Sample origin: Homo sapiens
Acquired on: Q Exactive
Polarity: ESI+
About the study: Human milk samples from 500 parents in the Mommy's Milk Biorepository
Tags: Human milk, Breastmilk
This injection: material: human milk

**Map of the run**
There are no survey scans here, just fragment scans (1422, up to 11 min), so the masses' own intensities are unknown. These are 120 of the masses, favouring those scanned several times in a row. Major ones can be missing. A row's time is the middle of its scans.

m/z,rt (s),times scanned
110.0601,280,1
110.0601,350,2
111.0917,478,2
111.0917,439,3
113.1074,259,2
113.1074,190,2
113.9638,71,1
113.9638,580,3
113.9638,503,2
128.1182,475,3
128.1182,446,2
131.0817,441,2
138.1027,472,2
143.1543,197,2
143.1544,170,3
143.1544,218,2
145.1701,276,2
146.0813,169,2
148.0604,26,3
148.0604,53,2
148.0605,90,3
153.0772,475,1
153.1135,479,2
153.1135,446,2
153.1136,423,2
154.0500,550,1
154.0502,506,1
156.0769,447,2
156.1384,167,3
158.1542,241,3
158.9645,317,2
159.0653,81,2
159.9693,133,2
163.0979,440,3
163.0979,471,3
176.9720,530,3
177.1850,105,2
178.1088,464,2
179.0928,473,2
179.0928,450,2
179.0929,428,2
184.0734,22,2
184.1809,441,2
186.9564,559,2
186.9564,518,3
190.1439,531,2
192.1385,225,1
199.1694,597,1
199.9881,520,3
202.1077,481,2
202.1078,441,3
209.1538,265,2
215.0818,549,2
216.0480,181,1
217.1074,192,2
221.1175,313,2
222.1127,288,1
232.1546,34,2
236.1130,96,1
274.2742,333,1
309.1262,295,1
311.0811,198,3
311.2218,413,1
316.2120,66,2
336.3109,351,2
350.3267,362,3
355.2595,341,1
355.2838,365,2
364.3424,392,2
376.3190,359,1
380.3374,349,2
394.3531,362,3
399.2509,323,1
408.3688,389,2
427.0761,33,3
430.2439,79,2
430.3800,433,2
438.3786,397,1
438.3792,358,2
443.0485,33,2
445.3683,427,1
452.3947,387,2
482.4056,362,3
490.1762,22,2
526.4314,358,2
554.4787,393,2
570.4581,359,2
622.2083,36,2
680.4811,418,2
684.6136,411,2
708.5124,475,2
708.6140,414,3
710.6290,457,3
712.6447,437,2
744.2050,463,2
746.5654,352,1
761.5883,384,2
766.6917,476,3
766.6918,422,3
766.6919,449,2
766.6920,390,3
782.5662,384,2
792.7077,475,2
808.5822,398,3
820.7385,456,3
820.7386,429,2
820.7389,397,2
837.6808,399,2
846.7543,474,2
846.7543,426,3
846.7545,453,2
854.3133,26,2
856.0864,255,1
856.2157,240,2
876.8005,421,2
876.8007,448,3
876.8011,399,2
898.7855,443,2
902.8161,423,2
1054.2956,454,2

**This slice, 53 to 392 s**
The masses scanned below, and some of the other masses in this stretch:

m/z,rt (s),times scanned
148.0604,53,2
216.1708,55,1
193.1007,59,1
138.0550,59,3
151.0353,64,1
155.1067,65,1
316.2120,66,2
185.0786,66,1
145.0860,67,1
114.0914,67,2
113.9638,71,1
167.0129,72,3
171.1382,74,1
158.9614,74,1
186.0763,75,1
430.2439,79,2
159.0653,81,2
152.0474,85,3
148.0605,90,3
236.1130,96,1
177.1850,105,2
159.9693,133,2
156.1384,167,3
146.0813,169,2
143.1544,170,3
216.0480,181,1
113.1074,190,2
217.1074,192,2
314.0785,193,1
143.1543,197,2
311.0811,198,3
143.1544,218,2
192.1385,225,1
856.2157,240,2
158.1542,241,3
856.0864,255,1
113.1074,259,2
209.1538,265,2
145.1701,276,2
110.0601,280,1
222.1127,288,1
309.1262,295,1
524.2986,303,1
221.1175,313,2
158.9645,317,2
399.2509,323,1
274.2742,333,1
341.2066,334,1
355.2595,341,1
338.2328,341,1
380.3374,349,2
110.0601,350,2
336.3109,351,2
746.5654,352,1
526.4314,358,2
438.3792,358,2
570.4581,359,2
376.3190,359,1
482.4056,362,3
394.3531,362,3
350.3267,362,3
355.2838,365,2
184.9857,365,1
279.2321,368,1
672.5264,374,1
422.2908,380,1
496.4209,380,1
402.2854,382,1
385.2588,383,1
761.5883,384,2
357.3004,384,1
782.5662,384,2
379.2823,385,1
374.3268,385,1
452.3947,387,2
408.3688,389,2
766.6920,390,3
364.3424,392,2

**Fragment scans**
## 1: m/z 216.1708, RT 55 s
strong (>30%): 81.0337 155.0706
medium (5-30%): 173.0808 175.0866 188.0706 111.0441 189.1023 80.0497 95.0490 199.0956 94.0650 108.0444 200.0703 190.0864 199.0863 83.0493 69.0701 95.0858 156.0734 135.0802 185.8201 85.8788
Composition C10H22N3O2+; not identified further. This scan alone may not settle the call.
Annotated peaks: 111.0441 C6H7O2+; 108.0444 C6H6NO+; 95.0858 C7H11+ loss of C3H11N3O2; 95.0490 C6H7O+; 94.0650 C6H8N+; 83.0493 C5H7O+ loss of C5H15N3O; 81.0337 C5H5O+; 80.0497 C5H6N+; 69.0701 C5H9+ loss of C5H13N3O2

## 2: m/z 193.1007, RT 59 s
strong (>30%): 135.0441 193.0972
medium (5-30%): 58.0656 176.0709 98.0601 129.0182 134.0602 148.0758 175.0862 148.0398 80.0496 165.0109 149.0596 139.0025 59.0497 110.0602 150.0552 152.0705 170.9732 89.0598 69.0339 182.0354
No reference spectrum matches. No formula scored well. By mass alone: 89.0598 C4H9O2+, 58.0656 C3H8N+.

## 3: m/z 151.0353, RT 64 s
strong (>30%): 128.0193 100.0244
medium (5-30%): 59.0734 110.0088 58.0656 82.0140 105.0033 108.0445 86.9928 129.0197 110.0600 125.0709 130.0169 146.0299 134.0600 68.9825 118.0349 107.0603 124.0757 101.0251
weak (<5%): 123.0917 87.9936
Reads as magnesium adduct ion (MgC5H7N2O2+). This scan alone may not settle the call.

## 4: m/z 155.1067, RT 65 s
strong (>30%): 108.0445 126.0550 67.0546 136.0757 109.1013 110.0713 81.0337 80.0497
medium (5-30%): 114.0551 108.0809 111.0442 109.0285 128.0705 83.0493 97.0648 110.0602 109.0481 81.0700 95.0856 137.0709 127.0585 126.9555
Likely formula C9H14O2 ([M+H]+, ion C9H15O2+). Much of the strong signal is not assigned to this ion.

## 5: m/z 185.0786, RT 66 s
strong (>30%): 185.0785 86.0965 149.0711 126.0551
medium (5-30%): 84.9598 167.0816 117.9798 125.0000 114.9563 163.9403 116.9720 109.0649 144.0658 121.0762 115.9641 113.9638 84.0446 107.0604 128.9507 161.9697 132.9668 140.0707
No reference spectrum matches. No formula scored well. By mass alone: 144.0658 C6H10NO3+, 140.0707 C7H10NO2+, 126.0551 C6H8NO2+, 121.0762 C7H9N2+, 107.0604 C6H7N2+.

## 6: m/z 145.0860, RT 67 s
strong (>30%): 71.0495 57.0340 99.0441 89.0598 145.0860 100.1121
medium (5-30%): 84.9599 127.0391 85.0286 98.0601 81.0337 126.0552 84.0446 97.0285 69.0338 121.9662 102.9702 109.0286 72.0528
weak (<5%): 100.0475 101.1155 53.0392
Likely formula C7H12O3 ([M+H]+, ion C7H13O3+).
Annotated peaks: 145.0860 C7H13O3+ (precursor); 99.0441 C5H7O2+ loss of C2H6O; 97.0285 C5H5O2+; 89.0598 C4H9O2+ loss of C3H4O; 85.0286 C4H5O2+ loss of C3H8O; 81.0337 C5H5O+; 71.0495 C4H7O+ loss of C3H6O2; 69.0338 C4H5O+ loss of C3H8O2; 57.0340 C3H5O+ loss of C4H8O2; 53.0392 C4H5+ loss of C3H8O3

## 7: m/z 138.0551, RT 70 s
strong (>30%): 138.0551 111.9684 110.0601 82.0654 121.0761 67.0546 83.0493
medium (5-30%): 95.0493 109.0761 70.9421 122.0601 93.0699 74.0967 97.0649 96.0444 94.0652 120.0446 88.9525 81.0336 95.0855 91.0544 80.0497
Composition C7H8NO2+; not identified further.
Annotated peaks: 138.0551 C7H8NO2+ (precursor); 120.0446 C7H6NO+ loss of H2O; 110.0601 C6H8NO+ loss of CO; 96.0444 C5H6NO+ loss of C2H2O; 95.0493 C6H7O+ loss of HNCO; 94.0652 C6H8N+ loss of CO2; 83.0493 C5H7O+ loss of C2HNO; 82.0654 C5H8N+ loss of C2O2; 81.0336 C5H5O+ loss of C2H3NO; 80.0497 C5H6N+ loss of C2H2O2; 67.0546 C5H7+ loss of C2HNO2

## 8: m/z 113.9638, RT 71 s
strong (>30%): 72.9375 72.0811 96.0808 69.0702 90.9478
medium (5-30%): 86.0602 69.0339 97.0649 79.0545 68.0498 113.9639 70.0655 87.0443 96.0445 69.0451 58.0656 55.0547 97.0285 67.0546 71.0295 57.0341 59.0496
Reads as iron adduct ion (FeC2H4NO+). This scan alone may not settle the call.

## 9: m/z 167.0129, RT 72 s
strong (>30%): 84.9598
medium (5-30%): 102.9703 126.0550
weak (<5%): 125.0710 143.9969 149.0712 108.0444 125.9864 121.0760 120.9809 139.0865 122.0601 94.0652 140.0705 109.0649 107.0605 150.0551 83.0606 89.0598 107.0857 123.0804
Reads as calcium adduct ion (CaC5H7N2O2+).

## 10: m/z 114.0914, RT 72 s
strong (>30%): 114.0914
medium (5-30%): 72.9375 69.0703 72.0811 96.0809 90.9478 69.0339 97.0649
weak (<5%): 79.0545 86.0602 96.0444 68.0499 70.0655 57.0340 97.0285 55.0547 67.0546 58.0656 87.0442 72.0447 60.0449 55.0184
Likely formula C6H11NO ([M+H]+, ion C6H12NO+).
Annotated peaks: 114.0914 C6H12NO+ (precursor); 97.0649 C6H9O+ loss of NH3; 96.0809 C6H10N+ loss of H2O; 86.0602 C4H8NO+ loss of C2H4; 79.0545 C6H7+ loss of H2O + NH3; 72.0811 C4H10N+ loss of C2H2O; 72.0447 C3H6NO+ loss of C3H6; 70.0655 C4H8N+ loss of C2H4O; 69.0703 C5H9+ loss of CH3NO; 69.0339 C4H5O+ loss of C2H7N; 68.0499 C4H6N+ loss of C2H6O; 67.0546 C5H7+ loss of CH5NO; 60.0449 C2H6NO+ loss of C4H6; 58.0656 C3H8N+ loss of C3H4O; 57.0340 C3H5O+ loss of C3H7N; 55.0547 C4H7+ loss of C2H5NO; 55.0184 C3H3O+ loss of C3H9N
Chance of each structure for C6H11NO [M+H]+: Caprolactam, OC1=NCCCCC1: 0.13; 3-iminohexan-2-one, CCCC(=N)C(C)=O: 0.05; not listed: 0.82

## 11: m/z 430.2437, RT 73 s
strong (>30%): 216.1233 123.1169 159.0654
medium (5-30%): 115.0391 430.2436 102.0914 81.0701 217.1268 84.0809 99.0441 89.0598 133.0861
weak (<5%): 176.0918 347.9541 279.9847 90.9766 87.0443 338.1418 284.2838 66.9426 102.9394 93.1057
[M+H]+ of C21H35NO8, probably COC(=O)CCC(=O)OCCN1C(C)(C)CC(OC(=O)CCC(=O)OC)CC1(C)C.
Annotated peaks: 430.2436 C21H36NO8+ (precursor); 216.1233 C10H18NO4+; 176.0918 C7H14NO4+; 159.0654 C7H11O4+ from *CCOC(=O)CCC(=O)OC; 133.0861 C6H13O3+; 123.1169 C9H15+; 115.0391 C5H7O3+ from *C(=O)CCC(=O)OC; 102.0914 C5H12NO+; 99.0441 C5H7O2+; 89.0598 C4H9O2+ from *CCC(=O)OC; 84.0809 C5H10N+ tetrahydropyridinium (piperidine type); 81.0701 C6H9+
Chance of each structure for C21H35NO8 [M+H]+: COC(=O)CCC(=O)OCCN1C(C)(C)CC(OC(=O)CCC(=O)OC)CC1(C)C: 0.77; not listed: 0.23

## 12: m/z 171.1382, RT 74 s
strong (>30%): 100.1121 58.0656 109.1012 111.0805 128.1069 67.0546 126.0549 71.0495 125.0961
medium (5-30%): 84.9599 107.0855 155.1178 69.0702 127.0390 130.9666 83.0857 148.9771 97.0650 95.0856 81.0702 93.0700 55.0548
Likely formula C10H18O2 ([M+H]+, ion C10H19O2+). Much of the strong signal is not assigned to this ion.

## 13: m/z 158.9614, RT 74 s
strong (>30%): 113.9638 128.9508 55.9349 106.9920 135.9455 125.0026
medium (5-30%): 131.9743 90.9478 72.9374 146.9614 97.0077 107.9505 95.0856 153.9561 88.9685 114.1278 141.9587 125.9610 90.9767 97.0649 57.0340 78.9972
Likely salt cluster ion.

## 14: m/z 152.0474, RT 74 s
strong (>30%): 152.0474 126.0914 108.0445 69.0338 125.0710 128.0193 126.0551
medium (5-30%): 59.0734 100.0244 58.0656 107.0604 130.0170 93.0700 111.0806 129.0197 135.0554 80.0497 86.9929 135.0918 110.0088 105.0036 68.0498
Composition C6H11KNO+; not identified further. This ion alone may not settle the call. Much of the strong signal is not assigned to this ion.

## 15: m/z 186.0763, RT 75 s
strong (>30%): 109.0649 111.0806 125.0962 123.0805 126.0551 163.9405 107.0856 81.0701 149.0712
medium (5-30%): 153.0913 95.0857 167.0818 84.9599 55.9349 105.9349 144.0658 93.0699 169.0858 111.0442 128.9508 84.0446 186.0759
Composition C8H12NO4+; not identified further. This scan alone may not settle the call.

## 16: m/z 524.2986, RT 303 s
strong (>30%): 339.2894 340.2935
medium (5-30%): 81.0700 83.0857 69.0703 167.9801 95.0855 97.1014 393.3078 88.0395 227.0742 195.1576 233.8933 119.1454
Composition C24H47NO9P+; not identified further. Likely class: Glycerophospholipids.
Annotated peaks: 339.2894 C21H39O3+ loss of C3H8NO6P; 97.1014 C7H13+; 95.0855 C7H11+; 88.0395 C3H6NO2+; 83.0857 C6H11+; 81.0700 C6H9+; 69.0703 C5H9+

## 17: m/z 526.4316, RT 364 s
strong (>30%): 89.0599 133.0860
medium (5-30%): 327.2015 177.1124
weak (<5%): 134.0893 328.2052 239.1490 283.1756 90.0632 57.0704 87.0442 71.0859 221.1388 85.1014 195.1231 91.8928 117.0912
Likely formula C27H56O8 ([M+NH4]+, ion C27H60NO8+). Likely class: Organooxygen compounds.
Annotated peaks: 327.2015 C14H31O8+ loss of C13H29N
Chance of each structure for C27H56O8 [M+NH4]+: CCCCCCCCCCCCCOCCOCCOCCOCCOCCOCCOCCO: 0.19; CCCCCCCCCCCC(C)OCCOCCOCCOCCOCCOCCOCCO (in silico): 0.10; not listed: 0.71

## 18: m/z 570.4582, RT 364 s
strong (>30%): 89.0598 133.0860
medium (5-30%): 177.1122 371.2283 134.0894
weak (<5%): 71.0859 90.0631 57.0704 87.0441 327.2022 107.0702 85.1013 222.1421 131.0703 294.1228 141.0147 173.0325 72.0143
Likely formula C29H60O9 ([M+NH4]+, ion C29H64NO9+).
Annotated peaks: 371.2283 C16H35O9+ loss of C13H29N; 177.1122 C8H17O4+; 133.0860 C6H13O3+; 89.0598 C4H9O2+; 71.0859 C5H11+
Chance of each structure for C29H60O9 [M+NH4]+: CCCCCCCCCCCC(C)OCCOCCOCCOCCOCCOCCOCCOCCO: 0.26; CCCCCCCCCCCCCOCCOCCOCCOCCOCCOCCOCCOCCO: 0.14; CCCCCCCCCCC(CC)OCCOCCOCCOCCOCCOCCOCCOCCO (in silico): 0.04; CCCCCCC(CCCCCC)OCCOCCOCCOCCOCCOCCOCCOCCO (in silico): 0.03; not listed: 0.53

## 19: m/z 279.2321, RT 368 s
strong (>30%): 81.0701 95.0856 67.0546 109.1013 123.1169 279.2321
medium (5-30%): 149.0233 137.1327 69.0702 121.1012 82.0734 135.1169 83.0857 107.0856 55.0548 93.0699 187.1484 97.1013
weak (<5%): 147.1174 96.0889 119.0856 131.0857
Composition C18H31O2+; not identified further. Likely class: Fatty Acyls.
Annotated peaks: 279.2321 C18H31O2+ (precursor); 147.1174 C11H15+ loss of C7H16O2; 137.1327 C10H17+ loss of C8H14O2; 135.1169 C10H15+ loss of C8H16O2; 131.0857 C10H11+; 123.1169 C9H15+ loss of C9H16O2; 121.1012 C9H13+ loss of C9H18O2; 119.0856 C9H11+ loss of C9H20O2; 109.1013 C8H13+ loss of C10H18O2; 107.0856 C8H11+ loss of C10H20O2; 97.1013 C7H13+ loss of C11H18O2; 95.0856 C7H11+ loss of C11H20O2; 93.0699 C7H9+ loss of C11H22O2; 83.0857 C6H11+ loss of C12H20O2; 81.0701 C6H9+ loss of C12H22O2; 69.0702 C5H9+; 67.0546 C5H7+; 55.0548 C4H7+

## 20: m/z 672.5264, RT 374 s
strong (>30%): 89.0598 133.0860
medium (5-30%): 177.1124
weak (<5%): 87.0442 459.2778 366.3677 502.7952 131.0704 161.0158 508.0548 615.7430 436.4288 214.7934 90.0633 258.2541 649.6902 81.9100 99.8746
Likely formula C34H70O11 ([M+NH4]+, ion C34H74NO11+). Likely class: Organooxygen compounds.
Annotated peaks: 177.1124 C8H17O4+; 133.0860 C6H13O3+; 89.0598 C4H9O2+; 87.0442 C4H7O2+
Chance of each structure for C34H70O11 [M+NH4]+: CCCCCCCCCCCCCCOCCOCCOCCOCCOCCOCCOCCOCCOCCOCCO: 0.28; CCCCCCCCCCCCC(C)OCCOCCOCCOCCOCCOCCOCCOCCOCCOCCO (in silico): 0.05; not listed: 0.67

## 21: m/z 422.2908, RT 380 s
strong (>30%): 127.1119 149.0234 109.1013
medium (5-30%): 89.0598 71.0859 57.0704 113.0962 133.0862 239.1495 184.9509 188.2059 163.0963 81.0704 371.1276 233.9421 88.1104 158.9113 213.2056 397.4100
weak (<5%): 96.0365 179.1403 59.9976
Composition C24H40NO5+; not identified further.
Annotated peaks: 163.0963 C7H15O4+; 149.0234 C8H5O3+; 127.1119 C8H15O+; 113.0962 C7H13O+; 109.1013 C8H13+; 81.0704 C6H9+; 71.0859 C5H11+; 57.0704 C4H9+
Chance of each structure for C24H36O5 [M+NH4]+: CCCCC(CC)COC(=O)c1ccccc1C(=O)OCC(CC)CCC(C)=O (in silico): 0.11; not listed: 0.89

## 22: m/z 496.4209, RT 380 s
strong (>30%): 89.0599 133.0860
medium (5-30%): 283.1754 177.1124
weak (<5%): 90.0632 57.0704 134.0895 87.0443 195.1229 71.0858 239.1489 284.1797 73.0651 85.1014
Likely formula C26H54O7 ([M+NH4]+, ion C26H58NO7+).
Annotated peaks: 283.1754 C12H27O7+

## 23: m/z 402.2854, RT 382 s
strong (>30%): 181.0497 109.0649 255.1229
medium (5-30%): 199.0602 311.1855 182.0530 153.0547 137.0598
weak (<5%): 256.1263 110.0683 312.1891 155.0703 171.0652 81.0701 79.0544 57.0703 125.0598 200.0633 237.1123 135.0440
Likely formula C21H36O6 ([M+NH4]+, ion C21H40NO6+).
Annotated peaks: 199.0602 C9H11O5+; 181.0497 C9H9O4+; 153.0547 C8H9O3+; 137.0598 C8H9O2+; 109.0649 C7H9O+
Chance of each structure for C21H36O6 [M+NH4]+: tributyl cyclohexane-1,2,4-tricarboxylate, CCCCOC(=O)C1CCC(C(=O)OCCCC)C(C(=O)OCCCC)C1: 0.22; tributyl cyclohexane-1,2,3-tricarboxylate, CCCCOC(=O)C1CCCC(C(=O)OCCCC)C1C(=O)OCCCC: 0.13; tributyl cyclohexane-1,3,5-tricarboxylate, CCCCOC(=O)C1CC(C(=O)OCCCC)CC(C(=O)OCCCC)C1: 0.11; tris(2-methylpropyl) cyclohexane-1,2,3-tricarboxylate, CC(C)COC(=O)C1CCCC(C(=O)OCC(C)C)C1C(=O)OCC(C)C: 0.09; tris(2-methylpropyl) cyclohexane-1,3,5-tricarboxylate, CC(C)COC(=O)C1CC(C(=O)OCC(C)C)CC(C(=O)OCC(C)C)C1: 0.07; not listed: 0.38

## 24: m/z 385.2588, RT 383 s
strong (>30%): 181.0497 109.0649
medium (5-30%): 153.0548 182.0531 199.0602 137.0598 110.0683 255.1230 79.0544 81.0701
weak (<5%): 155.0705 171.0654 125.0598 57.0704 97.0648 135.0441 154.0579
Appears at about the same time as scan 23, and the two masses fit one molecule, C21H36O6, as [M+NH4]+ there and [M+H]+ here. So this ion is probably C21H37O6+.
Annotated peaks: 255.1230 C13H19O5+ loss of C8H18O; 199.0602 C9H11O5+ loss of C12H26O; 181.0497 C9H9O4+; 171.0654 C8H11O4+; 155.0705 C8H11O3+; 153.0548 C8H9O3+; 137.0598 C8H9O2+; 125.0598 C7H9O2+; 109.0649 C7H9O+; 81.0701 C6H9+; 79.0544 C6H7+
Chance of each structure for C21H36O6 [M+H]+: tributyl cyclohexane-1,2,3-tricarboxylate, CCCCOC(=O)C1CCCC(C(=O)OCCCC)C1C(=O)OCCCC: 0.22; tributyl cyclohexane-1,2,4-tricarboxylate, CCCCOC(=O)C1CCC(C(=O)OCCCC)C(C(=O)OCCCC)C1: 0.15; tris(2-methylpropyl) cyclohexane-1,2,3-tricarboxylate, CC(C)COC(=O)C1CCCC(C(=O)OCC(C)C)C1C(=O)OCC(C)C: 0.09; tributyl cyclohexane-1,3,5-tricarboxylate, CCCCOC(=O)C1CC(C(=O)OCCCC)CC(C(=O)OCCCC)C1: 0.06; tris(2-methylpropyl) cyclohexane-1,2,4-tricarboxylate, CC(C)COC(=O)C1CCC(C(=O)OCC(C)C)C(C(=O)OCC(C)C)C1: 0.06; not listed: 0.42

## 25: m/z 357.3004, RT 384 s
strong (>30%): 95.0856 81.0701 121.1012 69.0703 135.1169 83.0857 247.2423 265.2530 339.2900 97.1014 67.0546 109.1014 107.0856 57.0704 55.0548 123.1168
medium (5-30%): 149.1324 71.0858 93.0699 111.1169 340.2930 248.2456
A weak lead: MG 18:1, C21H40O4, [M+H]+.
Annotated peaks: 339.2900 C21H39O3+ loss of H2O; 265.2530 C18H33O+ loss of C3H8O3; 247.2423 C18H31+; 149.1324 C11H17+; 135.1169 C10H15+; 123.1168 C9H15+; 121.1012 C9H13+; 111.1169 C8H15+; 109.1014 C8H13+; 107.0856 C8H11+; 97.1014 C7H13+; 95.0856 C7H11+; 93.0699 C7H9+; 83.0857 C6H11+; 81.0701 C6H9+; 71.0858 C5H11+; 69.0703 C5H9+; 67.0546 C5H7+; 57.0704 C4H9+; 55.0548 C4H7+

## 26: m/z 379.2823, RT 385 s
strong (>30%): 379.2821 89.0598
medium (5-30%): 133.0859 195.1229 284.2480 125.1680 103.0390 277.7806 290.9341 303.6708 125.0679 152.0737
Appears at about the same time as scan 25, and the two masses fit one molecule, C21H40O4, as [M+H]+ there and [M+Na]+ here. That would make the ion C21H40NaO4+.
Annotated peaks: 379.2821 C21H40NaO4+ (precursor); 103.0390 C4H7O3+

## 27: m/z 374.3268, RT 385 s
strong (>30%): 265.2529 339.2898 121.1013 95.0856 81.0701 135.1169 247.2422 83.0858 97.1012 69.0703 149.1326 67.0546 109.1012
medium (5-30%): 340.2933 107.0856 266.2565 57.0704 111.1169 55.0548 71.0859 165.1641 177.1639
Appears at about the same time as scan 25, and together they fit one molecule, C21H40O4, as [M+H]+ there and [M+NH4]+ here. That would make the ion C21H44NO4+.
Annotated peaks: 339.2898 C21H39O3+ loss of H2O + NH3; 265.2529 C18H33O+; 247.2422 C18H31+; 177.1639 C13H21+; 165.1641 C12H21+; 149.1326 C11H17+; 135.1169 C10H15+; 121.1013 C9H13+; 111.1169 C8H15+; 109.1012 C8H13+; 107.0856 C8H11+; 97.1012 C7H13+; 95.0856 C7H11+; 83.0858 C6H11+; 81.0701 C6H9+; 71.0859 C5H11+; 69.0703 C5H9+; 67.0546 C5H7+; 57.0704 C4H9+; 55.0548 C4H7+

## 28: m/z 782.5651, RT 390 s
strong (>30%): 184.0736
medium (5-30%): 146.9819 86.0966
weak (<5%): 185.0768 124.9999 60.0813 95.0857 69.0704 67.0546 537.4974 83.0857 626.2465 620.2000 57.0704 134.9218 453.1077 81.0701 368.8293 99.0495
Composition C42H82NNaO8P+; not identified further. Likely class: Glycerophospholipids.
Annotated peaks: 146.9819 C2H5NaO4P+; 86.0966 C5H12N+

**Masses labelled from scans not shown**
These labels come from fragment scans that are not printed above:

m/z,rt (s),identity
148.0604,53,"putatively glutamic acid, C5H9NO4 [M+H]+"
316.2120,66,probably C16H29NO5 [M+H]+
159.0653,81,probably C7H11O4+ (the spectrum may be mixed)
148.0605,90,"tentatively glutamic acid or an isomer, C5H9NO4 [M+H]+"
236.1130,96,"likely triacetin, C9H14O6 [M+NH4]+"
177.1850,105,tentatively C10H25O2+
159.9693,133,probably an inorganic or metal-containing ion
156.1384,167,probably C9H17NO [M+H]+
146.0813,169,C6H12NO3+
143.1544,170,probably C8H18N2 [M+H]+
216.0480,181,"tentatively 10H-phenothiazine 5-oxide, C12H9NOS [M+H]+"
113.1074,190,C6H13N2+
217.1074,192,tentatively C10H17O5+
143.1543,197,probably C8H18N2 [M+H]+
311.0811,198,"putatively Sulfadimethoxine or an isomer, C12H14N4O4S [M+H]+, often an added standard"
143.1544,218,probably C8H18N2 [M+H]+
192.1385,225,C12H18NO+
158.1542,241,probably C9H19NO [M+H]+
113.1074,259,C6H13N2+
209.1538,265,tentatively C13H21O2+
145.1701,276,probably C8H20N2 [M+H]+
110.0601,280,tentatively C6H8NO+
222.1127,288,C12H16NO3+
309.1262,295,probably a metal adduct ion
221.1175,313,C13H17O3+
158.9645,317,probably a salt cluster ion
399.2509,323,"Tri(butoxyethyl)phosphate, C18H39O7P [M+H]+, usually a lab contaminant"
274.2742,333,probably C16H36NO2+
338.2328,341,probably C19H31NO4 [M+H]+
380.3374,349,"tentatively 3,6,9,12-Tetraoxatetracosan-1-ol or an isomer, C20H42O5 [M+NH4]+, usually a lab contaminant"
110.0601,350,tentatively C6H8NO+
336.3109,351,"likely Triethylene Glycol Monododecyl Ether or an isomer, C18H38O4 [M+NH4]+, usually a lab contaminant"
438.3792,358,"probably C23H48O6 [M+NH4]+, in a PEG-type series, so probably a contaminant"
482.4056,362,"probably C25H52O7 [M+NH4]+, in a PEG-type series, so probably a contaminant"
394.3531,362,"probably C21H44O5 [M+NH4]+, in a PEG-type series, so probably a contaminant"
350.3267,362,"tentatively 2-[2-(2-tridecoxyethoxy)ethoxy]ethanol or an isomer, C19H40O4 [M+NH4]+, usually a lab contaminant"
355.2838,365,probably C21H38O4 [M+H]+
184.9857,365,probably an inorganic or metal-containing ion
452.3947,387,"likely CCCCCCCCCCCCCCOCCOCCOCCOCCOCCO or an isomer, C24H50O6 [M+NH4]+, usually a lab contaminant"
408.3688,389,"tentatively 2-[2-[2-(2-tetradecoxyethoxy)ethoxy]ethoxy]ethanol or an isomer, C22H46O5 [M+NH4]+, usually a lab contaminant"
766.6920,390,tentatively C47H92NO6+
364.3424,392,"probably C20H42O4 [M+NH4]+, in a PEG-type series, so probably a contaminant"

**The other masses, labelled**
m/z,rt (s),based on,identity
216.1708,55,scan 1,probably C10H22N3O2+
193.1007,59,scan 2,unassigned
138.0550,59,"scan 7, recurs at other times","C7H8NO2+ (perhaps background, or a peak's tail)"
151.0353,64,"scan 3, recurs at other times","probably a magnesium adduct ion (perhaps background, or a peak's tail)"
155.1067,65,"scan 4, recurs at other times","probably C9H14O2 [M+H]+ (the spectrum may be mixed) (perhaps background, or a peak's tail)"
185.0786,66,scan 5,unassigned
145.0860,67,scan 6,probably C7H12O3 [M+H]+
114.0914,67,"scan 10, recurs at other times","probably C6H11NO [M+H]+ (perhaps background, or a peak's tail)"
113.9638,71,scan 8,probably an iron adduct ion
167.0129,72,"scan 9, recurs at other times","probably a calcium adduct ion (perhaps background, or a peak's tail)"
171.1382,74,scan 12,probably C10H18O2 [M+H]+ (the spectrum may be mixed)
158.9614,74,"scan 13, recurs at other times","probably a salt cluster ion (perhaps background, or a peak's tail)"
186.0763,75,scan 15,probably C8H12NO4+
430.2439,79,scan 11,"likely COC(=O)CCC(=O)OCCN1C(C)(C)CC(OC(=O)CCC(=O)OC)CC1(C)C, C21H35NO8 [M+H]+, usually a lab contaminant"
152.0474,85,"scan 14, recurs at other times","probably C6H11KNO+ (the spectrum may be mixed) (perhaps background, or a peak's tail)"
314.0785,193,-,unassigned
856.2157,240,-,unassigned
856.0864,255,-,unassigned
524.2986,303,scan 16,C24H47NO9P+
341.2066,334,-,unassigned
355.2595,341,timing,probably [M+NH4]+ of the molecule that gives 338.2328 (C19H31NO4)
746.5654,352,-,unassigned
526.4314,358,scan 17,"probably C27H56O8 [M+NH4]+, in a PEG-type series, so probably a contaminant"
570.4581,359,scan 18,"probably C29H60O9 [M+NH4]+, in a PEG-type series, so probably a contaminant"
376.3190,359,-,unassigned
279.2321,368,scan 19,C18H31O2+
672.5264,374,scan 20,"probably C34H70O11 [M+NH4]+, in a PEG-type series, so probably a contaminant"
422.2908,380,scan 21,C24H40NO5+
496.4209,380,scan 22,"probably C26H54O7 [M+NH4]+, in a PEG-type series, so probably a contaminant"
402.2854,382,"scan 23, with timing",probably [M+NH4]+ of the molecule that gives 385.2588 (C21H36O6)
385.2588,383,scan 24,probably C21H36O6 [M+H]+
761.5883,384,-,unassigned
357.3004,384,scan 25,"tentatively MG 18:1, C21H40O4 [M+H]+"
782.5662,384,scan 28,C42H82NNaO8P+
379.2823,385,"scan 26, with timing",probably [M+Na]+ of the molecule that gives 357.3004 (tentatively MG 18:1)
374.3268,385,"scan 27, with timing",probably [M+NH4]+ of the molecule that gives 357.3004 (tentatively MG 18:1)

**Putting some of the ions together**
- At 341 s, 2 masses probably come from one molecule, C19H31NO4: 338.2328 [M+H]+ and 355.2595 [M+NH4]+.
- At 383 s, 2 masses probably come from one molecule, C21H36O6: 385.2588 [M+H]+ and 402.2854 [M+NH4]+.
- At 384 s, 3 masses probably come from one molecule, tentatively MG 18:1 (C21H40O4): 357.3004 [M+H]+, 379.2823 [M+Na]+ and 374.3268 [M+NH4]+.